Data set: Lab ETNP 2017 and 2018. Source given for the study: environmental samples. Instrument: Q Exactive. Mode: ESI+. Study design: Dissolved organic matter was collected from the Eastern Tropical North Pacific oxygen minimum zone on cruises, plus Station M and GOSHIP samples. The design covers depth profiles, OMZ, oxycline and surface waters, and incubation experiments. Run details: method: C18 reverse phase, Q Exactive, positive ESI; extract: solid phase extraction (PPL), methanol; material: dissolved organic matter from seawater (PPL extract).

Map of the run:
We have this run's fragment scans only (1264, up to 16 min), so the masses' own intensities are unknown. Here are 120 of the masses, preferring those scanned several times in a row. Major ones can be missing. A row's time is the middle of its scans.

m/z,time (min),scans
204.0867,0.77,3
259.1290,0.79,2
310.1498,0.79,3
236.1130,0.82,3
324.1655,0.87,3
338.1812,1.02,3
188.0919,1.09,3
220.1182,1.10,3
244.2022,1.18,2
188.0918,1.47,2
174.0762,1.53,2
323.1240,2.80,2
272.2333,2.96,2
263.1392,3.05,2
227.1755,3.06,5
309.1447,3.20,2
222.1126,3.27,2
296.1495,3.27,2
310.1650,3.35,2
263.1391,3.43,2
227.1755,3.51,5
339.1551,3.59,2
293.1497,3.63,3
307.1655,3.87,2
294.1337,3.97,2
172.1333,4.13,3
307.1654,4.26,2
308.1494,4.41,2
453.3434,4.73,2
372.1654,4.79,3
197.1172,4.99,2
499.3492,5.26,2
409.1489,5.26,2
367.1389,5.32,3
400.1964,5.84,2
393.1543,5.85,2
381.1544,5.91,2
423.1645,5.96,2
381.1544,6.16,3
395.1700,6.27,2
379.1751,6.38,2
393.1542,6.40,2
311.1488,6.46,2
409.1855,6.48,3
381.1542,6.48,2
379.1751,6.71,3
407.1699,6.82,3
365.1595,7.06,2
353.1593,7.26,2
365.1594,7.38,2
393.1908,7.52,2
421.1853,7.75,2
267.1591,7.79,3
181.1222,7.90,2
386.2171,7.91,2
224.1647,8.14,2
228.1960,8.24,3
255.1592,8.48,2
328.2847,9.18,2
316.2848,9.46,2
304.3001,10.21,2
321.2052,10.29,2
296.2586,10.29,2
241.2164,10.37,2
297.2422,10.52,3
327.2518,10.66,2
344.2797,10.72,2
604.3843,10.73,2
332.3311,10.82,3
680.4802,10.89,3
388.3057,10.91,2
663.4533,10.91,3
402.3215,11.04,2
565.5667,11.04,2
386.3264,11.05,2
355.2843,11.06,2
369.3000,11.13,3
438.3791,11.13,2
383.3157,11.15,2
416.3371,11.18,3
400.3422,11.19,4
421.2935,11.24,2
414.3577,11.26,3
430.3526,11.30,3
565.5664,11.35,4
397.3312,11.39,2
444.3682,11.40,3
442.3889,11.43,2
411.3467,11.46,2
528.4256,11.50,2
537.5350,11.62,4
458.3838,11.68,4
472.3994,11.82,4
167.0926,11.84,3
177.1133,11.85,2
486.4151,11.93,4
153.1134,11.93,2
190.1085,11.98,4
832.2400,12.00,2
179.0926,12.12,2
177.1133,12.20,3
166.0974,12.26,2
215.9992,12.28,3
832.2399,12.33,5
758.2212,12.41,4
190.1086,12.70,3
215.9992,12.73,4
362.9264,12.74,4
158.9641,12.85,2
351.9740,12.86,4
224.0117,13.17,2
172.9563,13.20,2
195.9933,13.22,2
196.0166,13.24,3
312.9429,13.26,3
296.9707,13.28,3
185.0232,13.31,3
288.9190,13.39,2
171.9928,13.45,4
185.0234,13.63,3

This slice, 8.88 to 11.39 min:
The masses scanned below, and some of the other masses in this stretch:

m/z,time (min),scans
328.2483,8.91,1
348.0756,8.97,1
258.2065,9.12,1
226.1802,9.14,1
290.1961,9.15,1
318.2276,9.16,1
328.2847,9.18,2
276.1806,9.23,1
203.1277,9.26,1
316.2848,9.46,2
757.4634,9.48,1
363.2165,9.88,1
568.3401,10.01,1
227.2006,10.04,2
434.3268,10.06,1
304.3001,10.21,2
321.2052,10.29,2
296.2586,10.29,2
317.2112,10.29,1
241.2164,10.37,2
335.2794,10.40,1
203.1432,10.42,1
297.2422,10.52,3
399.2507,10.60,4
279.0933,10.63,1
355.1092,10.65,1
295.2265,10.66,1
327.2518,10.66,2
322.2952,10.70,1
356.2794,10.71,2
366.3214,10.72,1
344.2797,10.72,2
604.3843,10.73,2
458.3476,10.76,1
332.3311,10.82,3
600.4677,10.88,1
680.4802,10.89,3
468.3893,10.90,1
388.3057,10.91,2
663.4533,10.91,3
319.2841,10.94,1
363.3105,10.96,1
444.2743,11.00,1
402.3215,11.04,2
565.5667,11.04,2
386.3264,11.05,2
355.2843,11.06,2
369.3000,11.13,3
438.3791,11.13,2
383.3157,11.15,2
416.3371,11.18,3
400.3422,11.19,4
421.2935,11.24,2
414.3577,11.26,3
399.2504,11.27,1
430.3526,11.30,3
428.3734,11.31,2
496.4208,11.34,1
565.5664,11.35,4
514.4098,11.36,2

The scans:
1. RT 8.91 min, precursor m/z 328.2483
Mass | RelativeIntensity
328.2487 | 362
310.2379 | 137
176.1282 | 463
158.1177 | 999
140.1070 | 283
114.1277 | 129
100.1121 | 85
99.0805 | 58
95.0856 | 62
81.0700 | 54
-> [M+H]+ of C18H33NO4; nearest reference C1(=O)CCCCCCCC(C)OC(=O)CC(O)C(CC(C)C)N1, or a close isomer.
Assigned peaks:
- m/z 328.2487 precursor
- m/z 310.2379 C18H32NO3+
- m/z 176.1282 C8H18NO3+
- m/z 158.1177 C8H16NO2+
- m/z 140.1070 C8H14NO+

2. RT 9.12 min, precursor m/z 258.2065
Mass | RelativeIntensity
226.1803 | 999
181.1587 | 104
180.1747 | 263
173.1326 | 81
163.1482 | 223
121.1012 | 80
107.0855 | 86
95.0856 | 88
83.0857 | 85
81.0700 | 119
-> Composition C14H28NO3+; not identified further.
Assigned peaks:
- m/z 226.1803 C13H24NO2+
- m/z 181.1587 C12H21O+
- m/z 180.1747 C12H22N+
- m/z 173.1326 C13H17+
- m/z 163.1482 C12H19+
- m/z 121.1012 C9H13+
- m/z 107.0855 C8H11+
- m/z 95.0856 C7H11+
- m/z 83.0857 C6H11+
- m/z 81.0700 C6H9+

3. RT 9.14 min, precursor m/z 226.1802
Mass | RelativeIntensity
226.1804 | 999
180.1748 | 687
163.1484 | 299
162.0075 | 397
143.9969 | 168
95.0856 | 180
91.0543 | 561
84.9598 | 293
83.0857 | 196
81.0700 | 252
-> Composition C13H24NO2+; not identified further.
Chance of each structure:
- 7% 13-amino-13-oxotridecanoic acid, NC(=O)CCCCCCCCCCCC(=O)O as [M+H-H2O]+ (in silico)
- 4% 12-cyanododecanoic acid, N#CCCCCCCCCCCCC(=O)O as [M+H]+
- 89% other
Assigned peaks:
- m/z 226.1804 precursor
- m/z 180.1748 C12H22N+
- m/z 163.1484 C12H19+
- m/z 95.0856 C7H11+
- m/z 91.0543 C7H7+
- m/z 83.0857 C6H11+
- m/z 81.0700 C6H9+

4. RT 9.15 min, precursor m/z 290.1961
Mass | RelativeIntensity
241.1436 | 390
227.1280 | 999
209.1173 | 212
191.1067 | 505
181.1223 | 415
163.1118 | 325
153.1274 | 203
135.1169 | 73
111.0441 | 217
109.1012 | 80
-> Level 3: related to the [M+NH4]+ ion of 4-Oxododecanedioic acid, O=C(O)CCCCCCCC(=O)CCC(=O)O, with +C2H4 (+28.0313 Da). So [M+NH4]+ of C14H24O5. The scaffold is a hypothesis.
Assigned peaks:
- m/z 227.1280 C12H19O4+
- m/z 209.1173 C12H17O3+
- m/z 191.1067 C12H15O2+
- m/z 181.1223 C11H17O2+
- m/z 163.1118 C11H15O+
- m/z 153.1274 C10H17O+
- m/z 135.1169 C10H15+
- m/z 111.0441 C6H7O2+
- m/z 109.1012 C8H13+

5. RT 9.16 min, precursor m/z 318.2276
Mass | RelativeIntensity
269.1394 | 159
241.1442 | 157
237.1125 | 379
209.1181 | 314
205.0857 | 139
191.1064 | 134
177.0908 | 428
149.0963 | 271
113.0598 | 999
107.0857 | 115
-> Best ion formula, uncertain: C16H32NO5+.
Assigned peaks:
- m/z 241.1442 C13H21O4+
- m/z 149.0963 C10H13O+
- m/z 113.0598 C6H9O2+
- m/z 107.0857 C8H11+

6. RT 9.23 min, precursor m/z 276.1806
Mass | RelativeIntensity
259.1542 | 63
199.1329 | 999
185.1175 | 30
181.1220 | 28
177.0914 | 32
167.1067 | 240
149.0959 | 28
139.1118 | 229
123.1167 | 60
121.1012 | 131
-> Composition C13H26NO5+; not identified further.
Assigned peaks:
- m/z 259.1542 C13H23O5+
- m/z 199.1329 C11H19O3+
- m/z 167.1067 C10H15O2+
- m/z 139.1118 C9H15O+
- m/z 123.1167 C9H15+
- m/z 121.1012 C9H13+

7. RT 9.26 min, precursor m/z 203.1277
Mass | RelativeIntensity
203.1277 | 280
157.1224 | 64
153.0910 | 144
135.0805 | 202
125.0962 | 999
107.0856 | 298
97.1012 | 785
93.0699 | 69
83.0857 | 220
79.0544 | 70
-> Composition C10H19O4+; not identified further. May be an in-source fragment.
Assigned peaks:
- m/z 203.1277 precursor
- m/z 157.1224 C9H17O2+
- m/z 153.0910 C9H13O2+
- m/z 135.0805 C9H11O+
- m/z 125.0962 C8H13O+
- m/z 107.0856 C8H11+
- m/z 97.1012 C7H13+
- m/z 93.0699 C7H9+
- m/z 83.0857 C6H11+
- m/z 79.0544 C6H7+

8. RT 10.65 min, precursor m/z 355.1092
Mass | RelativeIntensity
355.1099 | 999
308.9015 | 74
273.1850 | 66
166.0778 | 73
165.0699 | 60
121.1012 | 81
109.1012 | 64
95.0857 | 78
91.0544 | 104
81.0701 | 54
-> Best ion formula, uncertain: C20H20O4P+.
Chance of each structure for C20H19O4P [M+H]+:
- 44% bis(4-methylphenyl) phenyl phosphate, Cc1ccc(OP(=O)(Oc2ccccc2)Oc2ccc(C)cc2)cc1
- 56% other
Assigned peaks:
- m/z 355.1099 precursor
- m/z 166.0778 C13H10+•
- m/z 165.0699 C13H9+
- m/z 121.1012 C9H13+
- m/z 109.1012 C8H13+
- m/z 95.0857 C7H11+
- m/z 91.0544 C7H7+
- m/z 81.0701 C6H9+

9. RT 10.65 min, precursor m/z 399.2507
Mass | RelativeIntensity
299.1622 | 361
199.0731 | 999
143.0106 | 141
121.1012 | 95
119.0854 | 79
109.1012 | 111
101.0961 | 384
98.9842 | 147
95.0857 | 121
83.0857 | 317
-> Likely Tri(butoxyethyl)phosphate, CCCCOCCOP(=O)(OCCOCCCC)OCCOCCCC (C18H39O7P, [M+H]+). Class: Organic phosphoric acids and derivatives.
Chance of each structure for C18H39O7P [M+H]+:
- 88% Tri(butoxyethyl)phosphate, CCCCOCCOP(=O)(OCCOCCCC)OCCOCCCC
- 12% other
Assigned peaks:
- m/z 299.1622 C12H28O6P+ (*OP(=O)(OCCOCCCC)OCCOCCCC)
- m/z 199.0731 C6H16O5P+
- m/z 143.0106 C2H8O5P+
- m/z 121.1012 C9H13+
- m/z 119.0854 C9H11+
- m/z 109.1012 C8H13+
- m/z 101.0961 C6H13O+ (*CCOCCCC)
- m/z 98.9842 H4O4P+
- m/z 95.0857 C7H11+
- m/z 83.0857 C6H11+

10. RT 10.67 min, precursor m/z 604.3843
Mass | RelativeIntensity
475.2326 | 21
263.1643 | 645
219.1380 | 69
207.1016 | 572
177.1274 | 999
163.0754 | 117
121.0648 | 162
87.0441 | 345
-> Likely Cc1cc(CCC(=O)OCCOCCOCCOC(=O)CCc2cc(C)c(O)c(C(C)(C)C)c2)cc(C(C)(C)C)c1O (C34H50O8, [M+NH4]+).
Chance of each structure for C34H50O8 [M+NH4]+:
- 85% Cc1cc(CCC(=O)OCCOCCOCCOC(=O)CCc2cc(C)c(O)c(C(C)(C)C)c2)cc(C(C)(C)C)c1O
- 15% other
Assigned peaks:
- m/z 263.1643 C16H23O3+ (*CCOC(=O)CCc1cc(C)c(O)c(C(C)(C)C)c1)
- m/z 219.1380 C14H19O2+ (*C(=O)CCc1cc(C)c(O)c(C(C)(C)C)c1)
- m/z 207.1016 C12H15O3+
- m/z 177.1274 C12H17O+ (*Cc1cc(C)c(O)c(C(C)(C)C)c1)
- m/z 163.0754 C10H11O2+
- m/z 121.0648 C8H9O+
- m/z 87.0441 C4H7O2+

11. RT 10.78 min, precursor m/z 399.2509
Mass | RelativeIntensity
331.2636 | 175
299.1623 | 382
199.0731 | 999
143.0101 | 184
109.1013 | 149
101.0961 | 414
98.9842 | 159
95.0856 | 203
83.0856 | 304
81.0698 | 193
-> Likely Tri(butoxyethyl)phosphate, CCCCOCCOP(=O)(OCCOCCCC)OCCOCCCC (C18H39O7P, [M+H]+).
Chance of each structure for C18H39O7P [M+H]+:
- 83% Tri(butoxyethyl)phosphate, CCCCOCCOP(=O)(OCCOCCCC)OCCOCCCC
- 17% other
Assigned peaks:
- m/z 299.1623 C12H28O6P+ (*OP(=O)(OCCOCCCC)OCCOCCCC)
- m/z 199.0731 C6H16O5P+
- m/z 143.0101 C2H8O5P+
- m/z 109.1013 C8H13+
- m/z 101.0961 C6H13O+ (*CCOCCCC)
- m/z 98.9842 H4O4P+
- m/z 95.0856 C7H11+
- m/z 83.0856 C6H11+
- m/z 81.0698 C6H9+

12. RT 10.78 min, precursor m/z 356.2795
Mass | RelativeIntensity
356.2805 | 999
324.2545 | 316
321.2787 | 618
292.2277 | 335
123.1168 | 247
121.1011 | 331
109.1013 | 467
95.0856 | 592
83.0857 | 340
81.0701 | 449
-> C20H38NO4+; most likely C20H37NO4 as [M+H]+. No structure assigned.
Assigned peaks:
- m/z 356.2805 precursor
- m/z 324.2545 C19H34NO3+
- m/z 292.2277 C18H30NO2+
- m/z 123.1168 C9H15+
- m/z 121.1011 C9H13+
- m/z 109.1013 C8H13+
- m/z 95.0856 C7H11+
- m/z 83.0857 C6H11+
- m/z 81.0701 C6H9+

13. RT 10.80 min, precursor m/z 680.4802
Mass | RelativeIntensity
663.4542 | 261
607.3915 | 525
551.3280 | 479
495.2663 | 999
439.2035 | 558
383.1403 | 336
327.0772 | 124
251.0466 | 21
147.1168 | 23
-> Likely Tris(2,4-di-tert-butylphenyl)phosphate, CC(C)(C)c1ccc(OP(=O)(Oc2ccc(C(C)(C)C)cc2C(C)(C)C)Oc2ccc(C(C)(C)C)cc2C(C)(C)C)c(C(C)(C)C)c1 (C42H63O4P, [M+NH4]+).
Chance of each structure for C42H63O4P [M+NH4]+:
- 84% Tris(2,4-di-tert-butylphenyl)phosphate, CC(C)(C)c1ccc(OP(=O)(Oc2ccc(C(C)(C)C)cc2C(C)(C)C)Oc2ccc(C(C)(C)C)cc2C(C)(C)C)c(C(C)(C)C)c1
- 16% other
Assigned peaks:
- m/z 663.4542 C42H64O4P+
- m/z 607.3915 C38H56O4P+
- m/z 551.3280 C34H48O4P+
- m/z 495.2663 C30H40O4P+
- m/z 439.2035 C26H32O4P+
- m/z 383.1403 C22H24O4P+
- m/z 327.0772 C18H16O4P+

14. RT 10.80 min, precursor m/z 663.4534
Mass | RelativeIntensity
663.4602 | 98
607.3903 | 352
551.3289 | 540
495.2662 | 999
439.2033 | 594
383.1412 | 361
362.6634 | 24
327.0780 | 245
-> Appears at about the same time as scan 13, and the two masses fit one molecule, C42H63O4P, as [M+NH4]+ there and [M+H]+ here. [M+H]+ of Tris(2,4-di-tert-butylphenyl)phosphate (C42H63O4P); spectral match. CC(C)(C)c1ccc(OP(=O)(Oc2ccc(C(C)(C)C)cc2C(C)(C)C)Oc2ccc(C(C)(C)C)cc2C(C)(C)C)c(C(C)(C)C)c1.
Assigned peaks:
- m/z 663.4602 precursor
- m/z 607.3903 C38H56O4P+
- m/z 551.3289 C34H48O4P+
- m/z 495.2662 C30H40O4P+
- m/z 439.2033 C26H32O4P+
- m/z 383.1412 C22H24O4P+

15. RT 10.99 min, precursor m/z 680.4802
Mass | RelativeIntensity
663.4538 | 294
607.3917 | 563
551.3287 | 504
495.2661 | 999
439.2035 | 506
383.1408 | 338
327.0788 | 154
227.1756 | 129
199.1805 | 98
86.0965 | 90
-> Likely Tris(2,4-di-tert-butylphenyl)phosphate, CC(C)(C)c1ccc(OP(=O)(Oc2ccc(C(C)(C)C)cc2C(C)(C)C)Oc2ccc(C(C)(C)C)cc2C(C)(C)C)c(C(C)(C)C)c1 (C42H63O4P, [M+NH4]+). Class: Organic phosphoric acids and derivatives.
Chance of each structure for C42H63O4P [M+NH4]+:
- 82% Tris(2,4-di-tert-butylphenyl)phosphate, CC(C)(C)c1ccc(OP(=O)(Oc2ccc(C(C)(C)C)cc2C(C)(C)C)Oc2ccc(C(C)(C)C)cc2C(C)(C)C)c(C(C)(C)C)c1
- 18% other
Assigned peaks:
- m/z 663.4538 C42H64O4P+
- m/z 607.3917 C38H56O4P+
- m/z 551.3287 C34H48O4P+
- m/z 495.2661 C30H40O4P+
- m/z 439.2035 C26H32O4P+
- m/z 383.1408 C22H24O4P+
- m/z 327.0788 C18H16O4P+

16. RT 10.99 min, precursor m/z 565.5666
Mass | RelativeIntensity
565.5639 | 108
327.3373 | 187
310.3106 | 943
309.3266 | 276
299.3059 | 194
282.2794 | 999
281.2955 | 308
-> [M+H]+ of C36H72N2O2; probably N-[2-(hexadecanoylamino)ethyl]octadecanamide, CCCCCCCCCCCCCCCCCC(=O)NCCNC(=O)CCCCCCCCCCCCCCC or a near isomer. Class: Fatty Acyls.
Assigned peaks:
- m/z 565.5639 precursor
- m/z 327.3373 C20H43N2O+
- m/z 310.3106 C20H40NO+
- m/z 309.3266 C20H41N2+
- m/z 299.3059 C18H39N2O+
- m/z 282.2794 C18H36NO+
- m/z 281.2955 C18H37N2+

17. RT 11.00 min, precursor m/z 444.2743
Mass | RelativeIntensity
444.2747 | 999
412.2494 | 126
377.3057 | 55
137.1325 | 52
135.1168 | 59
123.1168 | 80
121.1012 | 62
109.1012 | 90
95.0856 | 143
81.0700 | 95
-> Best ion formula, uncertain: C26H38NO5+.
Assigned peaks:
- m/z 444.2747 precursor
- m/z 412.2494 C25H34NO4+
- m/z 137.1325 C10H17+
- m/z 135.1168 C10H15+
- m/z 123.1168 C9H15+
- m/z 121.1012 C9H13+
- m/z 109.1012 C8H13+
- m/z 95.0856 C7H11+
- m/z 81.0700 C6H9+

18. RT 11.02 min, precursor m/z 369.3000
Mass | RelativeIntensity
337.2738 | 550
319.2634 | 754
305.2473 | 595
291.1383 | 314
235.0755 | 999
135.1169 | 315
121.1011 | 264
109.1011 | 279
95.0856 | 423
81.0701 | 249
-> C22H41O4+; most likely C22H40O4 as [M+H]+. No structure assigned.
Chance of each structure for C22H40O4 [M+H]+:
- 47% dimethyl (E)-icos-10-enedioate, COC(=O)CCCCCCCCC=CCCCCCCCCC(=O)OC
- 53% other
Assigned peaks:
- m/z 337.2738 C21H37O3+
- m/z 319.2634 C21H35O2+
- m/z 305.2473 C20H33O2+
- m/z 135.1169 C10H15+
- m/z 121.1011 C9H13+
- m/z 109.1011 C8H13+
- m/z 95.0856 C7H11+
- m/z 81.0701 C6H9+

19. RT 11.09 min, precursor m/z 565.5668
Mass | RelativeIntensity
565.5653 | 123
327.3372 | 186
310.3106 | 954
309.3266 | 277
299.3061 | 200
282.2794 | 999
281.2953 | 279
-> [M+H]+ of C36H72N2O2; probably N-[2-(hexadecanoylamino)ethyl]octadecanamide, CCCCCCCCCCCCCCCCCC(=O)NCCNC(=O)CCCCCCCCCCCCCCC or a near isomer. Class: Fatty Acyls.
Assigned peaks:
- m/z 565.5653 precursor
- m/z 327.3372 C20H43N2O+
- m/z 310.3106 C20H40NO+
- m/z 309.3266 C20H41N2+
- m/z 299.3061 C18H39N2O+
- m/z 282.2794 C18H36NO+
- m/z 281.2953 C18H37N2+

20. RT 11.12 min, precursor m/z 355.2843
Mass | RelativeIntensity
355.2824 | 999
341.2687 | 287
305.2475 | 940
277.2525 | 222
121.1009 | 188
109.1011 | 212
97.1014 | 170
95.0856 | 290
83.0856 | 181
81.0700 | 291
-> C21H39O4+; most likely C21H38O4 as [M+H]+. No structure assigned.
Assigned peaks:
- m/z 355.2824 precursor
- m/z 341.2687 C20H37O4+
- m/z 305.2475 C20H33O2+
- m/z 277.2525 C19H33O+
- m/z 121.1009 C9H13+
- m/z 109.1011 C8H13+
- m/z 97.1014 C7H13+
- m/z 95.0856 C7H11+
- m/z 83.0856 C6H11+
- m/z 81.0700 C6H9+

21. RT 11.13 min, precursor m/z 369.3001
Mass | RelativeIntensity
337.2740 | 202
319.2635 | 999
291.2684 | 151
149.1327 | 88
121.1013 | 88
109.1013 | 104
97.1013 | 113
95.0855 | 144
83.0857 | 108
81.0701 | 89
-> C22H41O4+; most likely C22H40O4 as [M+H]+. No structure assigned.
Assigned peaks:
- m/z 337.2740 C21H37O3+
- m/z 319.2635 C21H35O2+
- m/z 291.2684 C20H35O+
- m/z 149.1327 C11H17+
- m/z 121.1013 C9H13+
- m/z 109.1013 C8H13+
- m/z 97.1013 C7H13+
- m/z 95.0855 C7H11+
- m/z 83.0857 C6H11+
- m/z 81.0701 C6H9+

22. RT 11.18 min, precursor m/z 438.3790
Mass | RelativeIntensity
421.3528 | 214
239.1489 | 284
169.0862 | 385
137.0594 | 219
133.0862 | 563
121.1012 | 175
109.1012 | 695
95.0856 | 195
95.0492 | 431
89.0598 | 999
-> [M+NH4]+ of C23H48O6; a weak lead is 2-[2-[2-[2-(2-tridecoxyethoxy)ethoxy]ethoxy]ethoxy]ethanol, CCCCCCCCCCCCCOCCOCCOCCOCCOCCO or something close to it. A better scan would help confirm this.
Chance of each structure for C23H48O6 [M+NH4]+:
- 26% 2-[2-[2-[2-(2-tridecoxyethoxy)ethoxy]ethoxy]ethoxy]ethanol, CCCCCCCCCCCCCOCCOCCOCCOCCOCCO
- 74% other
Assigned peaks:
- m/z 421.3528 C23H49O6+
- m/z 239.1489 C10H23O6+
- m/z 169.0862 C9H13O3+
- m/z 137.0594 C8H9O2+
- m/z 121.1012 C9H13+
- m/z 109.1012 C8H13+
- m/z 95.0856 C7H11+
- m/z 95.0492 C6H7O+

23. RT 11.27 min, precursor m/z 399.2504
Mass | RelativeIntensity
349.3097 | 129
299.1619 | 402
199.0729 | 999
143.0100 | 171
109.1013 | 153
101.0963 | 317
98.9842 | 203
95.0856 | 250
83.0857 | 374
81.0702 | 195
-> Likely Tri(butoxyethyl)phosphate, CCCCOCCOP(=O)(OCCOCCCC)OCCOCCCC (C18H39O7P, [M+H]+).
Chance of each structure for C18H39O7P [M+H]+:
- 89% Tri(butoxyethyl)phosphate, CCCCOCCOP(=O)(OCCOCCCC)OCCOCCCC
- 11% other
Assigned peaks:
- m/z 299.1619 C12H28O6P+ (*OP(=O)(OCCOCCCC)OCCOCCCC)
- m/z 199.0729 C6H16O5P+
- m/z 143.0100 C2H8O5P+
- m/z 109.1013 C8H13+
- m/z 101.0963 C6H13O+ (*CCOCCCC)
- m/z 98.9842 H4O4P+
- m/z 95.0856 C7H11+
- m/z 83.0857 C6H11+
- m/z 81.0702 C6H9+

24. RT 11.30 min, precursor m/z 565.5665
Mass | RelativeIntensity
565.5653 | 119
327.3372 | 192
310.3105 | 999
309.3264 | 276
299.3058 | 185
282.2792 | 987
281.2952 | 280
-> [M+H]+ of C36H72N2O2; probably N-[2-(hexadecanoylamino)ethyl]octadecanamide, CCCCCCCCCCCCCCCCCC(=O)NCCNC(=O)CCCCCCCCCCCCCCC or a near isomer.
Assigned peaks:
- m/z 565.5653 precursor
- m/z 327.3372 C20H43N2O+
- m/z 310.3105 C20H40NO+
- m/z 309.3264 C20H41N2+
- m/z 299.3058 C18H39N2O+
- m/z 282.2792 C18H36NO+
- m/z 281.2952 C18H37N2+

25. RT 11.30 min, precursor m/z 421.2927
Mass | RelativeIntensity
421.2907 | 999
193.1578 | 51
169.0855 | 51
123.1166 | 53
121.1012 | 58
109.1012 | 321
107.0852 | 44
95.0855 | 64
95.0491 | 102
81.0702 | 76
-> By mass alone: 123.1166 C9H15+, 121.1012 C9H13+, 109.1012 C8H13+, 107.0852 C8H11+, 95.0855 C7H11+, 95.0491 C6H7O+, 81.0702 C6H9+. Formula candidates: C23H42NaO5+, score 0.09. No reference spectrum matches.

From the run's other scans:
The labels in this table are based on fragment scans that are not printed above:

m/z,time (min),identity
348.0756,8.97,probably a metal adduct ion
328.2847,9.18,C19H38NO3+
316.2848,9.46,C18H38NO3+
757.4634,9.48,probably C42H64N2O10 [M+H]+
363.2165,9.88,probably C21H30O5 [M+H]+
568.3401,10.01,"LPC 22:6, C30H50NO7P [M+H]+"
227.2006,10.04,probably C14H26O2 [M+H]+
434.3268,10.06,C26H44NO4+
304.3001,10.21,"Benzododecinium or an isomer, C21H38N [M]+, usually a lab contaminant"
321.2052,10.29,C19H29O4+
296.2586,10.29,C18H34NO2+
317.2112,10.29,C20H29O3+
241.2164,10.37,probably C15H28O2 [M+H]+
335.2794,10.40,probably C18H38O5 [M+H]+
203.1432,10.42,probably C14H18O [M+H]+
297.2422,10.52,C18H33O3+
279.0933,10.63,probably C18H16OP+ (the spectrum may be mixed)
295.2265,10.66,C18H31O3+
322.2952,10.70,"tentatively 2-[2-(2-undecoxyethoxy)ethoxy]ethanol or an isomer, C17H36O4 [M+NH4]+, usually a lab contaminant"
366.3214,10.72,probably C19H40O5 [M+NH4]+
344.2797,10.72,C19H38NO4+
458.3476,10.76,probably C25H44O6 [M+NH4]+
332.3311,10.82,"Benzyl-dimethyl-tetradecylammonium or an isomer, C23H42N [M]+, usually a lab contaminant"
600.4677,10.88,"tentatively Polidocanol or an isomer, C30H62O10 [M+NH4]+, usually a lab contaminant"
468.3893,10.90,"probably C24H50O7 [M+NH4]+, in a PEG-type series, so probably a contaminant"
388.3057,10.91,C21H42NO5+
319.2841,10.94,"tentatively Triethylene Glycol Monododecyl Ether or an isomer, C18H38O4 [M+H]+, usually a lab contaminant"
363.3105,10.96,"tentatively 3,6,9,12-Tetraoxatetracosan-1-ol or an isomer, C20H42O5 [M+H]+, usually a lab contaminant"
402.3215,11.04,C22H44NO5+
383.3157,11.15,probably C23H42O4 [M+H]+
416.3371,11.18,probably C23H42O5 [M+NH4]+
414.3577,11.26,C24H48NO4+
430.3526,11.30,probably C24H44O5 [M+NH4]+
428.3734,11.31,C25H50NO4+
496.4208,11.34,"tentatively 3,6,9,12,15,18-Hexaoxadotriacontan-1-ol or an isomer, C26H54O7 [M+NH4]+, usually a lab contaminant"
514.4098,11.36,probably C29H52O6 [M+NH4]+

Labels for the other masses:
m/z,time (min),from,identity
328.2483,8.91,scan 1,"tentatively CC(C)CC1NC(=O)CCCCCCCC(C)OC(=O)CC1O or an isomer, C18H33NO4 [M+H]+"
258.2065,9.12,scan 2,C14H28NO3+
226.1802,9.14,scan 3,C13H24NO2+
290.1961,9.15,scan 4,probably C14H24O5 [M+NH4]+
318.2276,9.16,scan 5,tentatively C16H32NO5+
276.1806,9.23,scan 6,C13H26NO5+
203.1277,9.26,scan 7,C10H19O4+
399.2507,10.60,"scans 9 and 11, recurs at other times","likely Tri(butoxyethyl)phosphate, C18H39O7P [M+H]+, usually a lab contaminant (perhaps background, or a peak's tail)"
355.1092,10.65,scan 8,tentatively C20H20O4P+
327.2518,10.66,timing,"probably [M+Na]+ of the molecule that gives 322.2952 (tentatively 2-[2-(2-undecoxyethoxy)ethoxy]ethanol or an isomer), usually a lab contaminant"
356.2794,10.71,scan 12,probably C20H37NO4 [M+H]+
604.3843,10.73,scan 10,"likely Cc1cc(CCC(=O)OCCOCCOCCOC(=O)CCc2cc(C)c(O)c(C(C)(C)C)c2)cc(C(C)(C)C)c1O, C34H50O8 [M+NH4]+, usually a lab contaminant"
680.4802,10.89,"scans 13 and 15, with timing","probably [M+NH4]+ of the molecule that gives 663.4533 (putatively Tris(2,4-di-tert-butylphenyl)phosphate), usually a lab contaminant"
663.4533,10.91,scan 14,"putatively Tris(2,4-di-tert-butylphenyl)phosphate, C42H63O4P [M+H]+, usually a lab contaminant"
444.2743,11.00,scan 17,tentatively C26H38NO5+
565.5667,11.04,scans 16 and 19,"likely N-[2-(hexadecanoylamino)ethyl]octadecanamide or an isomer, C36H72N2O2 [M+H]+, usually a lab contaminant"
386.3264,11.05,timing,probably [M+NH4]+ of the molecule that gives 369.3000 (C22H40O4)
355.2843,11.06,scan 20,probably C21H38O4 [M+H]+
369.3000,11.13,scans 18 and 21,probably C22H40O4 [M+H]+
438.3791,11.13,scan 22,"tentatively 2-[2-[2-[2-(2-tridecoxyethoxy)ethoxy]ethoxy]ethoxy]ethanol or an isomer, C23H48O6 [M+NH4]+, usually a lab contaminant"
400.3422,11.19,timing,probably [M+NH4]+ of the molecule that gives 383.3157 (C23H42O4)
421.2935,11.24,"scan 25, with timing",probably [M+Na]+ of the molecule that gives 416.3371 (C23H42O5)
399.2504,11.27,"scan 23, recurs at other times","likely Tri(butoxyethyl)phosphate, C18H39O7P [M+H]+, usually a lab contaminant (perhaps background, or a peak's tail)"
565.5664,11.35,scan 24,"likely N-[2-(hexadecanoylamino)ethyl]octadecanamide or an isomer, C36H72N2O2 [M+H]+, usually a lab contaminant"

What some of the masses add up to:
- At 10.70 min, 2 masses probably come from one molecule, tentatively 2-[2-(2-undecoxyethoxy)ethoxy]ethanol or an isomer (C17H36O4), usually a lab contaminant: 322.2952 [M+NH4]+ and 327.2518 [M+Na]+.
- At 10.91 min, 2 masses probably come from one molecule, putatively Tris(2,4-di-tert-butylphenyl)phosphate (C42H63O4P), usually a lab contaminant: 663.4533 [M+H]+ and 680.4802 [M+NH4]+.
- At 11.13 min, 2 masses probably come from one molecule, C22H40O4: 369.3000 [M+H]+ and 386.3264 [M+NH4]+.
- At 11.15 min, 2 masses probably come from one molecule, C23H42O4: 383.3157 [M+H]+ and 400.3422 [M+NH4]+.
- At 11.18 min, 2 masses probably come from one molecule, C23H42O5: 416.3371 [M+NH4]+ and 421.2935 [M+Na]+.